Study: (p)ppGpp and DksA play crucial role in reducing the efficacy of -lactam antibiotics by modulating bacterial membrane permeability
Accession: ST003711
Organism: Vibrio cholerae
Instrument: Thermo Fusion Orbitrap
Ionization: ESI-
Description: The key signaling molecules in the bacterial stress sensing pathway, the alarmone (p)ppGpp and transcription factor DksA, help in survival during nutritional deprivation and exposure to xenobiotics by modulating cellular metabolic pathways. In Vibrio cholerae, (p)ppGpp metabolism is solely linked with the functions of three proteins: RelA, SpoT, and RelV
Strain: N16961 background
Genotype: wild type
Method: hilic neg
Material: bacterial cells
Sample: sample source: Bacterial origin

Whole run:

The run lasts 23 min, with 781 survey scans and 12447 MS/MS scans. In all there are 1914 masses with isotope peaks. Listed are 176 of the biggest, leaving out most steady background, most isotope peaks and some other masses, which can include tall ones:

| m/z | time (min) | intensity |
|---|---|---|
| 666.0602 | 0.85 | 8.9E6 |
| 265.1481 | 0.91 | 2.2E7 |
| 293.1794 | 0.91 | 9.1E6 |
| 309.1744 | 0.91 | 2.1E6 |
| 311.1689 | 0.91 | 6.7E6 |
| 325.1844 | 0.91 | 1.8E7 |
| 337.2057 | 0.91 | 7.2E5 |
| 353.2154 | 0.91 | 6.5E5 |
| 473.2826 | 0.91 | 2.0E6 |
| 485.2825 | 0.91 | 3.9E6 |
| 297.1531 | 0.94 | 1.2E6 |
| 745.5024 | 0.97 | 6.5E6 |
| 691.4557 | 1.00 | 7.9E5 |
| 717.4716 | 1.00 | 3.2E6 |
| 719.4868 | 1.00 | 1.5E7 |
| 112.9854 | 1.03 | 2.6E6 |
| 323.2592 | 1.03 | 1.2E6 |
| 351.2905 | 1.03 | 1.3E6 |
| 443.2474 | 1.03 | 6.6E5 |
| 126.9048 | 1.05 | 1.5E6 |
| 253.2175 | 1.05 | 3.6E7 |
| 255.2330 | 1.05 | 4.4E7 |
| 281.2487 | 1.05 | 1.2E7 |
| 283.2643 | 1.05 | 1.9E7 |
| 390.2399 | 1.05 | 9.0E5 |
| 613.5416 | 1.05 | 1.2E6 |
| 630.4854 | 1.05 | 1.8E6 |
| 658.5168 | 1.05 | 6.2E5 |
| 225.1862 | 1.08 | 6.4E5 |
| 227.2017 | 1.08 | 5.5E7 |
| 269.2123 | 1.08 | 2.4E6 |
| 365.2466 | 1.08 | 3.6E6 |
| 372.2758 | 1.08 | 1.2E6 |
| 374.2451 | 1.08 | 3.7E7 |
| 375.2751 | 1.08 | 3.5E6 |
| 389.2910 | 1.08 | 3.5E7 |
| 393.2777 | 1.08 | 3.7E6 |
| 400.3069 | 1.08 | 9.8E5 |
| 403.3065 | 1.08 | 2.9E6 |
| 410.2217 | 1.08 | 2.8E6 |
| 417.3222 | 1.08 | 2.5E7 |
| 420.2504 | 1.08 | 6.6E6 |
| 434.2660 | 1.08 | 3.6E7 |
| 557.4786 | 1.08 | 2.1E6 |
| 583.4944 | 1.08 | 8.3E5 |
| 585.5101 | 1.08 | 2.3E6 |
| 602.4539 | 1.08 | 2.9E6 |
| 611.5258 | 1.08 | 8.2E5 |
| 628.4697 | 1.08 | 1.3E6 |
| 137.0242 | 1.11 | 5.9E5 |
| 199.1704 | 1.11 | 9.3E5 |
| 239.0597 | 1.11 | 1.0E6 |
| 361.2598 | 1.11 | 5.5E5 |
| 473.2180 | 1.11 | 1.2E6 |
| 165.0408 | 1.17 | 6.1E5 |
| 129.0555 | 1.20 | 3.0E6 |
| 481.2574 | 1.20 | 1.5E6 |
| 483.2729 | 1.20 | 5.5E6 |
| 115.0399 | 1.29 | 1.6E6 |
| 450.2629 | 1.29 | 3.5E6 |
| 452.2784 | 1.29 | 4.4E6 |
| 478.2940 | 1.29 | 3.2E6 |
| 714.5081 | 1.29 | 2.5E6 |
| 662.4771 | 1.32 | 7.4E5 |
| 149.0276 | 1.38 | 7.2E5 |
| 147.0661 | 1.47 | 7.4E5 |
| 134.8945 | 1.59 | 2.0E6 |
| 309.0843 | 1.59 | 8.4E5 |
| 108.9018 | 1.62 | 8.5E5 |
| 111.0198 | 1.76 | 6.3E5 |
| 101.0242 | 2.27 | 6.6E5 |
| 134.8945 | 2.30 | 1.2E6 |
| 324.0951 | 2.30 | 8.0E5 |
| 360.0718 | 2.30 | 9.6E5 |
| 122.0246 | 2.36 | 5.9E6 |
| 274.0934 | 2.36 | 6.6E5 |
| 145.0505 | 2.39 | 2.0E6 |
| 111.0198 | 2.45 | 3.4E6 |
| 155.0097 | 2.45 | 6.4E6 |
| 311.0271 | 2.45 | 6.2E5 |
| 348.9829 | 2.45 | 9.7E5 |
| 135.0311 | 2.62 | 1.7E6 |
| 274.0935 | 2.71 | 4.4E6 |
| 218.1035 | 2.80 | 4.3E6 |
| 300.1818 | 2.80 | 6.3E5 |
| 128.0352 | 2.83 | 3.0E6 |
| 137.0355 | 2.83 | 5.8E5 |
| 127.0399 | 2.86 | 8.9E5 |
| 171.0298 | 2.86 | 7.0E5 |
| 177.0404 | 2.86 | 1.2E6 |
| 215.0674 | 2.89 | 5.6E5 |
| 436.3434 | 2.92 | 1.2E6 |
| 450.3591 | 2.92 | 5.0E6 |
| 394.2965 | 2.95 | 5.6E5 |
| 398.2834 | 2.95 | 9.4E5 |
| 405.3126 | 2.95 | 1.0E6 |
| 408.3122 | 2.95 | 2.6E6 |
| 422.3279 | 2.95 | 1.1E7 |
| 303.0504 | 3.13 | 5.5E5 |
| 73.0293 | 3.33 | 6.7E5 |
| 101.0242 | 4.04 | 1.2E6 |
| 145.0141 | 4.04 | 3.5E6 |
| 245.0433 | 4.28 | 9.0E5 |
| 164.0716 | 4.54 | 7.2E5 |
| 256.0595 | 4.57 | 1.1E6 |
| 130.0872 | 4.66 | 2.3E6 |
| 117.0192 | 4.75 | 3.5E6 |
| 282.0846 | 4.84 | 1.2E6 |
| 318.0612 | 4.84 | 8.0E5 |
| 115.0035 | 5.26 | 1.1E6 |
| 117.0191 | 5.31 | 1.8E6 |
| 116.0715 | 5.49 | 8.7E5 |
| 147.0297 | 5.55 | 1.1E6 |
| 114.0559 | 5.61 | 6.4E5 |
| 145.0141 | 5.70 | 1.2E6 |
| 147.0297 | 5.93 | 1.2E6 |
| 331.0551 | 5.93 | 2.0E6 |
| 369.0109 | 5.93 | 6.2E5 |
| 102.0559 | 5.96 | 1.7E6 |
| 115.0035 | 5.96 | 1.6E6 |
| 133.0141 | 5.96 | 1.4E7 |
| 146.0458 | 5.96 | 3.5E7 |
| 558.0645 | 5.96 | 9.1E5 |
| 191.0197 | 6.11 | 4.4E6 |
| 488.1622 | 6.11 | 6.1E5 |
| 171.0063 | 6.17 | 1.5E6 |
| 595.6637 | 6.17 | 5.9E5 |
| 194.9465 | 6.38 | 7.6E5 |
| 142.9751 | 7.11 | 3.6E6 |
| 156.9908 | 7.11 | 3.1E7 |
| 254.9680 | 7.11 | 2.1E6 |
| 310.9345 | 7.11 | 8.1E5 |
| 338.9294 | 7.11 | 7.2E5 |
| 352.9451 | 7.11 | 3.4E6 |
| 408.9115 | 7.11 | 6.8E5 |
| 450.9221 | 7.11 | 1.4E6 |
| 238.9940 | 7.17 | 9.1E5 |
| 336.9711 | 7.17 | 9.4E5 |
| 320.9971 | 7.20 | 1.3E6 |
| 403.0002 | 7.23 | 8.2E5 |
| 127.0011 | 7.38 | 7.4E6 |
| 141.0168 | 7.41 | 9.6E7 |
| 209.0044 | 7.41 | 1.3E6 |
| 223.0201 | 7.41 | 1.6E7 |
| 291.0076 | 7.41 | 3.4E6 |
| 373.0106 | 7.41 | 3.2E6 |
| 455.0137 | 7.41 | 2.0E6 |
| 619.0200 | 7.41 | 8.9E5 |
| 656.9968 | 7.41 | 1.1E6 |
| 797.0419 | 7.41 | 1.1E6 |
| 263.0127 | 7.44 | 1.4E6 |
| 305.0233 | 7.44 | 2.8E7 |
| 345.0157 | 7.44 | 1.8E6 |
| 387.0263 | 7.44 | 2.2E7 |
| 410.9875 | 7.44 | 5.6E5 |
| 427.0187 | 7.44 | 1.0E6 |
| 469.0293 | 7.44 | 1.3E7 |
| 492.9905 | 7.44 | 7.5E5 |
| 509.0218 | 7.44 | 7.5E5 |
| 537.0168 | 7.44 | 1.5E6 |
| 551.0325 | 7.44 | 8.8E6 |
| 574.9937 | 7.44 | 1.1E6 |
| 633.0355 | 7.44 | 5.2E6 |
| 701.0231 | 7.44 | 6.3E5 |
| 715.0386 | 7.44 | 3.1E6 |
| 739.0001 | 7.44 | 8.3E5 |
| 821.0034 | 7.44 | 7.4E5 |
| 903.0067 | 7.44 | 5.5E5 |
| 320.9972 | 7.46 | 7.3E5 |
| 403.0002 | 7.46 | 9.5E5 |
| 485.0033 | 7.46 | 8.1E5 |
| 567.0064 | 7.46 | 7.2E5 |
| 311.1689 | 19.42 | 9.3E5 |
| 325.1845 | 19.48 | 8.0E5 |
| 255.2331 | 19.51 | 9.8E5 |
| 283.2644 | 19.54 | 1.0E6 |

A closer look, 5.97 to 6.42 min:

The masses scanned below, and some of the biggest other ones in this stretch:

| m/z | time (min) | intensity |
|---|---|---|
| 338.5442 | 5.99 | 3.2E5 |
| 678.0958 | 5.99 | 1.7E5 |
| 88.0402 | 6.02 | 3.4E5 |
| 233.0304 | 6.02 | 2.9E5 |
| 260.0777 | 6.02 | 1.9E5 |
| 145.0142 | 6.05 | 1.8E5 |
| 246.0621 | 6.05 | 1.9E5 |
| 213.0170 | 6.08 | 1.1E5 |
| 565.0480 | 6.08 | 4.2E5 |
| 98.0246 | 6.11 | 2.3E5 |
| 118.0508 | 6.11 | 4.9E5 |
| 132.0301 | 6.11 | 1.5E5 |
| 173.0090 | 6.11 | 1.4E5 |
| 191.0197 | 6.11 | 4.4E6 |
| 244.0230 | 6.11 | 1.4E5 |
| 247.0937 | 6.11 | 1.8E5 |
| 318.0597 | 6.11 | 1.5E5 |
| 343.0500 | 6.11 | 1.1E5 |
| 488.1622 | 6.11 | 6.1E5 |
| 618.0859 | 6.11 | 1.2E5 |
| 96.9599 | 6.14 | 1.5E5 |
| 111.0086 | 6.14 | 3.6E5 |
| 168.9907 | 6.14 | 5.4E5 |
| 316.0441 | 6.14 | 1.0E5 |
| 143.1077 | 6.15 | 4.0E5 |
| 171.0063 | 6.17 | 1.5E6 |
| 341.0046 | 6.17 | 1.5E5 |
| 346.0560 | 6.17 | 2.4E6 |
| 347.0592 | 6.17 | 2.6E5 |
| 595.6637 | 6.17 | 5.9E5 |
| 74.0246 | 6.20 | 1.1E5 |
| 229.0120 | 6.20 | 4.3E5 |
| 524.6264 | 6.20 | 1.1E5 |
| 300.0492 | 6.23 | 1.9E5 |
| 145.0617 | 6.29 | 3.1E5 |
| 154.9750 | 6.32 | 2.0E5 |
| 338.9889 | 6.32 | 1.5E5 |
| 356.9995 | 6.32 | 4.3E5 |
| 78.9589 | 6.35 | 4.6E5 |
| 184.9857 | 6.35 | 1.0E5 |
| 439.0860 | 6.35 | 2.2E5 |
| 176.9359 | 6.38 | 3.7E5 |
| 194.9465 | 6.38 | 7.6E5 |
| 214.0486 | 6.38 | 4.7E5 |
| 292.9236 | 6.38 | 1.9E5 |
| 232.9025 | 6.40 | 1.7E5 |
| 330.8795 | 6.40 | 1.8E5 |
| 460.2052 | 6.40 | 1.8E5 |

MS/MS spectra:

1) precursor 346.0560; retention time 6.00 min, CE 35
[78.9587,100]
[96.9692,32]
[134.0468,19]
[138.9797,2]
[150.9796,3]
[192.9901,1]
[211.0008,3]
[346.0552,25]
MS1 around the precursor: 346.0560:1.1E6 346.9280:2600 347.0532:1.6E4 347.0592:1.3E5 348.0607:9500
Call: Neutral formula C10H14N5O7P ([M-H]-); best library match adenosine 5'-monophosphate, SMILES Nc1ncnc2c1ncn2C1OC(COP(=O)(O)O)C(O)C1O. Ambiguous: 3'-AMP (Nc1ncnc2c1ncn2C1OC(CO)C(OP(=O)(O)O)C1O) fits too. Belongs to Nucleosides, nucleotides, and analogues > Purine nucleotides.
Peak formulas, by exact mass:
m/z 78.9587 O3P-
m/z 96.9692 H2O4P-
m/z 134.0468 C5H4N5-
m/z 138.9797 C2H4O5P-
m/z 150.9796 C3H4O5P- (C7H9N5O2 lost)
m/z 192.9901 C5H6O6P- (C5H7N5O lost)
m/z 211.0008 C5H8O7P- (C5H5N5 lost)
m/z 346.0552 C10H13N5O7P- precursor

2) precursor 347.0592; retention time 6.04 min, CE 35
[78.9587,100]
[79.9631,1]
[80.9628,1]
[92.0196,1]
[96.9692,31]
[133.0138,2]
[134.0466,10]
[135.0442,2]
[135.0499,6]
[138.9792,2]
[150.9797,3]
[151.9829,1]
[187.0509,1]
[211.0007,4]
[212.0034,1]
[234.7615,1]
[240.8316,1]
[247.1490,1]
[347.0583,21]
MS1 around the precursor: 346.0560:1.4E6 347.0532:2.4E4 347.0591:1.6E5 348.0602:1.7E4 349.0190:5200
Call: [M-H]- of C10H14N5O7P, probably adenosine 5'-monophosphate, Nc1ncnc2c1ncn2C1OC(COP(=O)(O)O)C(O)C1O. Class: Purine nucleotides. The selected precursor is its M+1 isotope peak.

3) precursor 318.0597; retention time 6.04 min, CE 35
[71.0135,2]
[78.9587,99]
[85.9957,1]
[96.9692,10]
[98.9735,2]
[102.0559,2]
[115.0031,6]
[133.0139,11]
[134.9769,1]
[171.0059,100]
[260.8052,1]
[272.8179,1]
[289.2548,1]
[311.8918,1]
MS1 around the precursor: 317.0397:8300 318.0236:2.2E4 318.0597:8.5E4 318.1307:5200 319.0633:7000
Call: Ion formula C8H17NO10P-; adduct and structure open.
Peak formulas, by exact mass:
m/z 78.9587 O3P-
m/z 96.9692 H2O4P-
m/z 115.0031 C4H3O4-
m/z 133.0139 C4H5O5- (C4H12NO5P lost)
m/z 171.0059 C3H8O6P- (C5H9NO4 lost)

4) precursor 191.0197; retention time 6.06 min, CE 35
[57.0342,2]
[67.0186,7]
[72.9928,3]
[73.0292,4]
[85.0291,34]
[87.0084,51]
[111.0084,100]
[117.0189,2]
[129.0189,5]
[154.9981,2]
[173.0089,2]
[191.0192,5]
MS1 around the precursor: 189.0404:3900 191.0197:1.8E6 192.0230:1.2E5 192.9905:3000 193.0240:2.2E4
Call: Level 2: Citric acid | C6H8O7 | [M-H]- | O=C(O)CC(O)(CC(=O)O)C(=O)O Isomers are not excluded. (Organic acids and derivatives > Carboxylic acids and derivatives).
Peak formulas, by exact mass:
m/z 57.0342 C3H5O- (C3H2O6 lost)
m/z 67.0186 C4H3O- (C2H4O6 lost)
m/z 85.0291 C4H5O2- (C2H2O5 lost)
m/z 87.0084 C3H3O3- (C3H4O4 lost)
m/z 111.0084 C5H3O3- (CH4O4 lost)
m/z 129.0189 C5H5O4- (CH2O3 lost)
m/z 173.0089 C6H5O6- (H2O lost)
m/z 191.0192 C6H7O7- precursor

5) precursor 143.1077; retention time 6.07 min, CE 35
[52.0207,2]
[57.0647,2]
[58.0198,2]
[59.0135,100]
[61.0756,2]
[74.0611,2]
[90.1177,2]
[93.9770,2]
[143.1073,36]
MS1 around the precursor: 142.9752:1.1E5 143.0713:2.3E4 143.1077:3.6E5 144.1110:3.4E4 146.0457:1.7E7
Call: Ion C8H15O2-, likely [M-H]- of C8H16O2; structure open.
Peak formulas, by exact mass:
m/z 59.0135 C2H3O2- (C6H12 lost)
m/z 143.1073 C8H15O2- precursor
Possible structures for C8H16O2 [M-H]- (probability):
Hexyl acetate, CCCCCCOC(C)=O (25%)
not listed (75%)

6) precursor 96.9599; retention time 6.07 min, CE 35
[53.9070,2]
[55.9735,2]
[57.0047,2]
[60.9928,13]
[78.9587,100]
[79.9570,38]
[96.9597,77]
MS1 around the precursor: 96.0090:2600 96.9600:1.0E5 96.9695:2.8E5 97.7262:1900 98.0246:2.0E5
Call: Likely inorganic or metal-containing ion. This scan alone may not settle the call. The spectrum may be mixed.

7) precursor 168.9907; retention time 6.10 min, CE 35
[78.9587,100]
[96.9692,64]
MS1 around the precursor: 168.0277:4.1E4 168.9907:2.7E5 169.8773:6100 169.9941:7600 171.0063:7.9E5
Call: [M-H]- of C3H7O6P; best candidate, uncertain: Glyceraldehyde 3-phosphate, O=CC(O)COP(=O)(O)O.
Peak formulas, by exact mass:
m/z 78.9587 O3P- (C3H6O3 lost)
m/z 96.9692 H2O4P- (C3H4O2 lost)
Possible structures for C3H7O6P [M-H]- (probability):
Glyceraldehyde 3-phosphate, O=CC(O)COP(=O)(O)O (61%)
not listed (39%)

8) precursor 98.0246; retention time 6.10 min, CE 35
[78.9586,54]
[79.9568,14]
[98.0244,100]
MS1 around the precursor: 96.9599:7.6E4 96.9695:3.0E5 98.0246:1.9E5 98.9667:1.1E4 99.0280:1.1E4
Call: Ion formula C4H4NO2-; adduct and structure open. Possibly formed in the source.

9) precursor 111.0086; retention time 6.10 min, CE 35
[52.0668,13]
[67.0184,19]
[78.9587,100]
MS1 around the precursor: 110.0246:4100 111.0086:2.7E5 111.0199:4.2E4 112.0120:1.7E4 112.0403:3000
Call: Comes out with scan 4, whose fragments include this mass, so it may be a piece formed before the scan. Going by this scan only: Ion formula C5H3O3-; adduct and structure open. This scan alone may not settle the call. Much of the strong signal is not assigned to this ion.

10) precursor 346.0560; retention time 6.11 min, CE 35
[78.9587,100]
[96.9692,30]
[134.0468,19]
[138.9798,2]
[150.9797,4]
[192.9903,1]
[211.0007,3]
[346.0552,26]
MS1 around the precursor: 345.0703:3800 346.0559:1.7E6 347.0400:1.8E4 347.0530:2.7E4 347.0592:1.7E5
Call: Putatively adenosine 5'-monophosphate (C10H14N5O7P, [M-H]-): Nc1ncnc2c1ncn2C1OC(COP(=O)(O)O)C(O)C1O Could also be 3'-AMP (Nc1ncnc2c1ncn2C1OC(CO)C(OP(=O)(O)O)C1O). Belongs to Purine nucleotides.
Peak formulas, by exact mass:
m/z 78.9587 O3P-
m/z 96.9692 H2O4P-
m/z 134.0468 C5H4N5-
m/z 138.9798 C2H4O5P-
m/z 150.9797 C3H4O5P- (C7H9N5O2 lost)
m/z 192.9903 C5H6O6P- (C5H7N5O lost)
m/z 211.0007 C5H8O7P- (C5H5N5 lost)
m/z 346.0552 C10H13N5O7P- precursor

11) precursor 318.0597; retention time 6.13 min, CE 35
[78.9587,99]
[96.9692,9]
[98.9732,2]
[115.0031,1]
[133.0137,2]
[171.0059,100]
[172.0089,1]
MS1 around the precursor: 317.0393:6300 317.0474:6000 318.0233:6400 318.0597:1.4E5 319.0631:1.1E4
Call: Ion C8H17NO10P-, likely [M-H]- of C8H18NO10P; structure open.
Peak formulas, by exact mass:
m/z 78.9587 O3P-
m/z 96.9692 H2O4P-
m/z 171.0059 C3H8O6P- (C5H9NO4 lost)

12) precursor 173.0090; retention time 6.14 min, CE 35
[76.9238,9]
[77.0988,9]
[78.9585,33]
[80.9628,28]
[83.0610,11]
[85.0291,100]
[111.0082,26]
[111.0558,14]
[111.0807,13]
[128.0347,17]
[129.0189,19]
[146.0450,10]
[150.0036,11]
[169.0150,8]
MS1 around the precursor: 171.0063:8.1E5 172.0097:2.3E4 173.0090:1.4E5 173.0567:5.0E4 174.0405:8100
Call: Ion formula C6H5O6-; adduct and structure open.
Peak formulas, by exact mass:
m/z 85.0291 C4H5O2- (C2O4 lost)
m/z 111.0082 C5H3O3- (CH2O3 lost)
m/z 129.0189 C5H5O4- (CO2 lost)

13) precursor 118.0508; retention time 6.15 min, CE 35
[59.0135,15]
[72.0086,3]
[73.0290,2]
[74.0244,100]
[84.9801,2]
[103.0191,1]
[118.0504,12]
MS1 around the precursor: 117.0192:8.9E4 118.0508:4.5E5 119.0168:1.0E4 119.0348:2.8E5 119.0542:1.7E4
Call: Ion formula C4H8NO3-; adduct and structure open. Class: Carboxylic acids and derivatives.
Peak formulas, by exact mass:
m/z 59.0135 C2H3O2- (C2H5NO lost)
m/z 74.0244 C2H4NO2- (C2H4O lost)
m/z 118.0504 C4H8NO3- precursor

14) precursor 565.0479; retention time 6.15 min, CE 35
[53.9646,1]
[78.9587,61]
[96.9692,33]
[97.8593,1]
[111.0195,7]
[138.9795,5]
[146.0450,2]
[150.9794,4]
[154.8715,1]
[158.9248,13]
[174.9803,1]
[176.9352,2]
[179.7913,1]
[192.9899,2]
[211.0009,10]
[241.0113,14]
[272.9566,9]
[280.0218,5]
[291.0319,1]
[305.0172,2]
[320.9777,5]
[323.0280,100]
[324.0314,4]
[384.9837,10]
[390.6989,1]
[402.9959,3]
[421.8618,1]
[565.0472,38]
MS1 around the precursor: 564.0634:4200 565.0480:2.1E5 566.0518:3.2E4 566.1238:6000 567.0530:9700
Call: Uridine diphosphate glucose, C15H24N2O17P2, [M-H]-, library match (level 2). SMILES O=c1nc(O)ccn1C1OC(COP(=O)(O)OP(=O)(O)OC2OC(CO)C(O)C(O)C2O)C(O)C1O A positional isomer or stereoisomer could give the same spectrum. Class: Nucleosides, nucleotides, and analogues > Pyrimidine nucleotides.
Peak formulas, by exact mass:
m/z 78.9587 O3P-
m/z 96.9692 H2O4P-
m/z 111.0195 C4H3N2O2-
m/z 138.9795 C2H4O5P-
m/z 150.9794 C3H4O5P-
m/z 174.9803 C5H4O5P-
m/z 192.9899 C5H6O6P-
m/z 211.0009 C5H8O7P-
m/z 241.0113 C6H10O8P-
m/z 280.0218 C8H11NO8P-
m/z 305.0172 C9H10N2O8P-
m/z 320.9777 C6H11O11P2-
m/z 323.0280 C9H12N2O9P-
m/z 384.9837 C9H11N2O11P2- (C6H12O6 lost)
m/z 565.0472 C15H23N2O17P2- precursor

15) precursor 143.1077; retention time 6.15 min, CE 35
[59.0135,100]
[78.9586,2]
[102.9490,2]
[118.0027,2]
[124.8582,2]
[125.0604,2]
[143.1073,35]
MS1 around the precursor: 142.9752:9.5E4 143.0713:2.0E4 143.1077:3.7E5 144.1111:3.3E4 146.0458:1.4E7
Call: Ion C8H15O2-, likely [M-H]- of C8H16O2; structure open.
Peak formulas, by exact mass:
m/z 59.0135 C2H3O2- (C6H12 lost)
m/z 143.1073 C8H15O2- precursor
Possible structures for C8H16O2 [M-H]- (probability):
Hexyl acetate, CCCCCCOC(C)=O (25%)
not listed (75%)

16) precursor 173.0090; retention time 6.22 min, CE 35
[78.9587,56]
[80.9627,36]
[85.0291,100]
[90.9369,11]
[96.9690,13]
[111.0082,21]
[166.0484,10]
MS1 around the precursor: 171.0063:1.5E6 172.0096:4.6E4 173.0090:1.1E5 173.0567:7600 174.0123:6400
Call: Ion formula C6H5O6-; adduct and structure open.
Peak formulas, by exact mass:
m/z 85.0291 C4H5O2- (C2O4 lost)
m/z 111.0082 C5H3O3- (CH2O3 lost)

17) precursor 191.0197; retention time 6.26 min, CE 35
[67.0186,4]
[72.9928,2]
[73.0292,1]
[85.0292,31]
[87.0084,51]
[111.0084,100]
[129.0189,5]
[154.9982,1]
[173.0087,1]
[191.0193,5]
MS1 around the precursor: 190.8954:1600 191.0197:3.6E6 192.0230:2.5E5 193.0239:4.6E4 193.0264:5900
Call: Ion formula C6H7O7-; adduct and structure open. Class: Carboxylic acids and derivatives.
Peak formulas, by exact mass:
m/z 67.0186 C4H3O- (C2H4O6 lost)
m/z 85.0292 C4H5O2- (C2H2O5 lost)
m/z 87.0084 C3H3O3- (C3H4O4 lost)
m/z 111.0084 C5H3O3- (CH4O4 lost)
m/z 129.0189 C5H5O4- (CH2O3 lost)
m/z 191.0193 C6H7O7- precursor

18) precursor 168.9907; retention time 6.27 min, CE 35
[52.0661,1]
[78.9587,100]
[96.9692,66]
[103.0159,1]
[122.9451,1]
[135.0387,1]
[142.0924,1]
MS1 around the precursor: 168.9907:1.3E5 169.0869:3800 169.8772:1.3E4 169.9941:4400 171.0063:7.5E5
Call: Ion formula C3H6O6P-; adduct and structure open.
Peak formulas, by exact mass:
m/z 78.9587 O3P- (C3H6O3 lost)
m/z 96.9692 H2O4P- (C3H4O2 lost)

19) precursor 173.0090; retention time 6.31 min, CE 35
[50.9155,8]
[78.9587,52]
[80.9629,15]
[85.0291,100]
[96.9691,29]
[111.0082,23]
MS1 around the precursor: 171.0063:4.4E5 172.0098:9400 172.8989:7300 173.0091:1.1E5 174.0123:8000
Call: Ion formula C6H5O6-; adduct and structure open.
Peak formulas, by exact mass:
m/z 85.0291 C4H5O2- (C2O4 lost)
m/z 111.0082 C5H3O3- (CH2O3 lost)

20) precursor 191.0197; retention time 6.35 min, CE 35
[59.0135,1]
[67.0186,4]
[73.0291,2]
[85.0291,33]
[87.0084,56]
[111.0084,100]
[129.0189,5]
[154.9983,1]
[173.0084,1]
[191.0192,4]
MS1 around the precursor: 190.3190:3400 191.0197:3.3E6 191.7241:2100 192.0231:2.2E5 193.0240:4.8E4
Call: Ion formula C6H7O7-; adduct and structure open. Class: Carboxylic acids and derivatives.
Peak formulas, by exact mass:
m/z 67.0186 C4H3O- (C2H4O6 lost)
m/z 85.0291 C4H5O2- (C2H2O5 lost)
m/z 87.0084 C3H3O3- (C3H4O4 lost)
m/z 111.0084 C5H3O3- (CH4O4 lost)
m/z 129.0189 C5H5O4- (CH2O3 lost)
m/z 191.0192 C6H7O7- precursor

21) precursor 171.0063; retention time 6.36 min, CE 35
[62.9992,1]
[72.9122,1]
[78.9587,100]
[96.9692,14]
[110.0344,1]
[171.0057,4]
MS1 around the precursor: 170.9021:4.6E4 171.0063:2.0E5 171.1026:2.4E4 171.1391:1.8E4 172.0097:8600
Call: Ion formula C3H8O6P-; adduct and structure open.
Peak formulas, by exact mass:
m/z 78.9587 O3P- (C3H8O3 lost)
m/z 96.9692 H2O4P- (C3H6O2 lost)
m/z 171.0057 C3H8O6P- precursor

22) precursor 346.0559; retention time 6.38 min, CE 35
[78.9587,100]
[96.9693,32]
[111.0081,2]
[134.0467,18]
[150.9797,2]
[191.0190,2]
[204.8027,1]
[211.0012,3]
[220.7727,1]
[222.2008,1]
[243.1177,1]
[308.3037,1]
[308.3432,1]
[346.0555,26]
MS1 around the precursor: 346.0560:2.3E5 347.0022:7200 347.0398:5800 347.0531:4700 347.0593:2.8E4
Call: Neutral formula C10H14N5O7P ([M-H]-); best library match adenosine 5'-monophosphate, SMILES O=P(O)(O)OCC1OC(n2cnc3c(N)ncnc32)C(O)C1O. Could also be 3'-AMP (Nc1ncnc2c1ncn2C1OC(CO)C(OP(=O)(O)O)C1O). Belongs to Nucleosides, nucleotides, and analogues > Purine nucleotides.
Peak formulas, by exact mass:
m/z 78.9587 O3P-
m/z 96.9693 H2O4P-
m/z 134.0467 C5H4N5-
m/z 150.9797 C3H4O5P- (C7H9N5O2 lost)
m/z 346.0555 C10H13N5O7P- precursor

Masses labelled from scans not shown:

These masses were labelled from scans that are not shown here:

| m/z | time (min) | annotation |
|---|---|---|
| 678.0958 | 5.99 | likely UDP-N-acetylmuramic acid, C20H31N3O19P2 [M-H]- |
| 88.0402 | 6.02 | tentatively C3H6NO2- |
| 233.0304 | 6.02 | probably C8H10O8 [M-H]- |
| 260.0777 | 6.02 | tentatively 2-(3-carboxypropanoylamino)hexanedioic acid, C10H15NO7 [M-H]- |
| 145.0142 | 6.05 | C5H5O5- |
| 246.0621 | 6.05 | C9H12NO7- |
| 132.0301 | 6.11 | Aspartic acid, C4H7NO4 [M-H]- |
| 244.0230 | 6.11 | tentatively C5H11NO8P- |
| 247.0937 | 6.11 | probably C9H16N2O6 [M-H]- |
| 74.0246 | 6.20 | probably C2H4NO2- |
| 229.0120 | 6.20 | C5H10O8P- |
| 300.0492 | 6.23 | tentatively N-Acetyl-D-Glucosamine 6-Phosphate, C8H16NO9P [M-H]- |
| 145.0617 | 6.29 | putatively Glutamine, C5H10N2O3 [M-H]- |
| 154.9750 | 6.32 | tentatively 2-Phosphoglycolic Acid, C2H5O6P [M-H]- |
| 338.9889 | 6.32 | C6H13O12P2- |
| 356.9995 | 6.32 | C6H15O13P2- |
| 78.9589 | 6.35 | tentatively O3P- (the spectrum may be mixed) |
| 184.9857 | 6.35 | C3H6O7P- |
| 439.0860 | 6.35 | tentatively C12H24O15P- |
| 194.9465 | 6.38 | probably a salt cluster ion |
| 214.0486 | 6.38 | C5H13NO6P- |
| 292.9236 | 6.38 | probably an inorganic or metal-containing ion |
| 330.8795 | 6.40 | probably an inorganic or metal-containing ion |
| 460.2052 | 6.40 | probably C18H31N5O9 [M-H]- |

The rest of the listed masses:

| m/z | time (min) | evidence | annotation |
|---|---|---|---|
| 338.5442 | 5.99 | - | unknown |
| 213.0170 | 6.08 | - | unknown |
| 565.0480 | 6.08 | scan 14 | putatively Uridine diphosphate glucose or an isomer, C15H24N2O17P2 [M-H]- |
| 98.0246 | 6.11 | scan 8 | probably C4H4NO2- |
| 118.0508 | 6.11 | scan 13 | C4H8NO3- |
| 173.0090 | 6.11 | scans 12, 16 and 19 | C6H5O6- |
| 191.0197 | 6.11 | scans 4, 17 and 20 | putatively Citric acid, C6H8O7 [M-H]- |
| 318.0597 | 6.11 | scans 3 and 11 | probably C8H18NO10P [M-H]- |
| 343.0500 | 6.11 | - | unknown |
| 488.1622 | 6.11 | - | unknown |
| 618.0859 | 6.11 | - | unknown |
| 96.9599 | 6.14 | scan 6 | probably an inorganic or metal-containing ion |
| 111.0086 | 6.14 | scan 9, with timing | C5H3O3-, probably an in-source fragment of the molecule that gives 191.0197 (putatively Citric acid) |
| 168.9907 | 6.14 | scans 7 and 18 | tentatively Glyceraldehyde 3-phosphate, C3H7O6P [M-H]- |
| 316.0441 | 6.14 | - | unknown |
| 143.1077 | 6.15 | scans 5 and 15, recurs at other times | probably C8H16O2 [M-H]- (perhaps background, or a peak's tail) |
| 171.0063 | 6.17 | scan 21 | C3H8O6P- |
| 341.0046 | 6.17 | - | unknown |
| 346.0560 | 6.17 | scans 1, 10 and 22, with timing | putatively adenosine 5'-monophosphate or an isomer, C10H14N5O7P [M-H]-, though it may just be [M+HCOO]- of the molecule that gives 300.0492 (tentatively N-Acetyl-D-Glucosamine 6-Phosphate) |
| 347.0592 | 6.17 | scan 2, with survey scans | probably an isotope peak of 346.0560 |
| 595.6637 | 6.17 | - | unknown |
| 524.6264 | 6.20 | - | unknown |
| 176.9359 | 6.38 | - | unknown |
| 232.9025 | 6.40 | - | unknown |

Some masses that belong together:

- At 6.11 min, 2 masses probably come from one molecule, putatively Citric acid (C6H8O7): 191.0197 [M-H]- and 111.0086 fragment.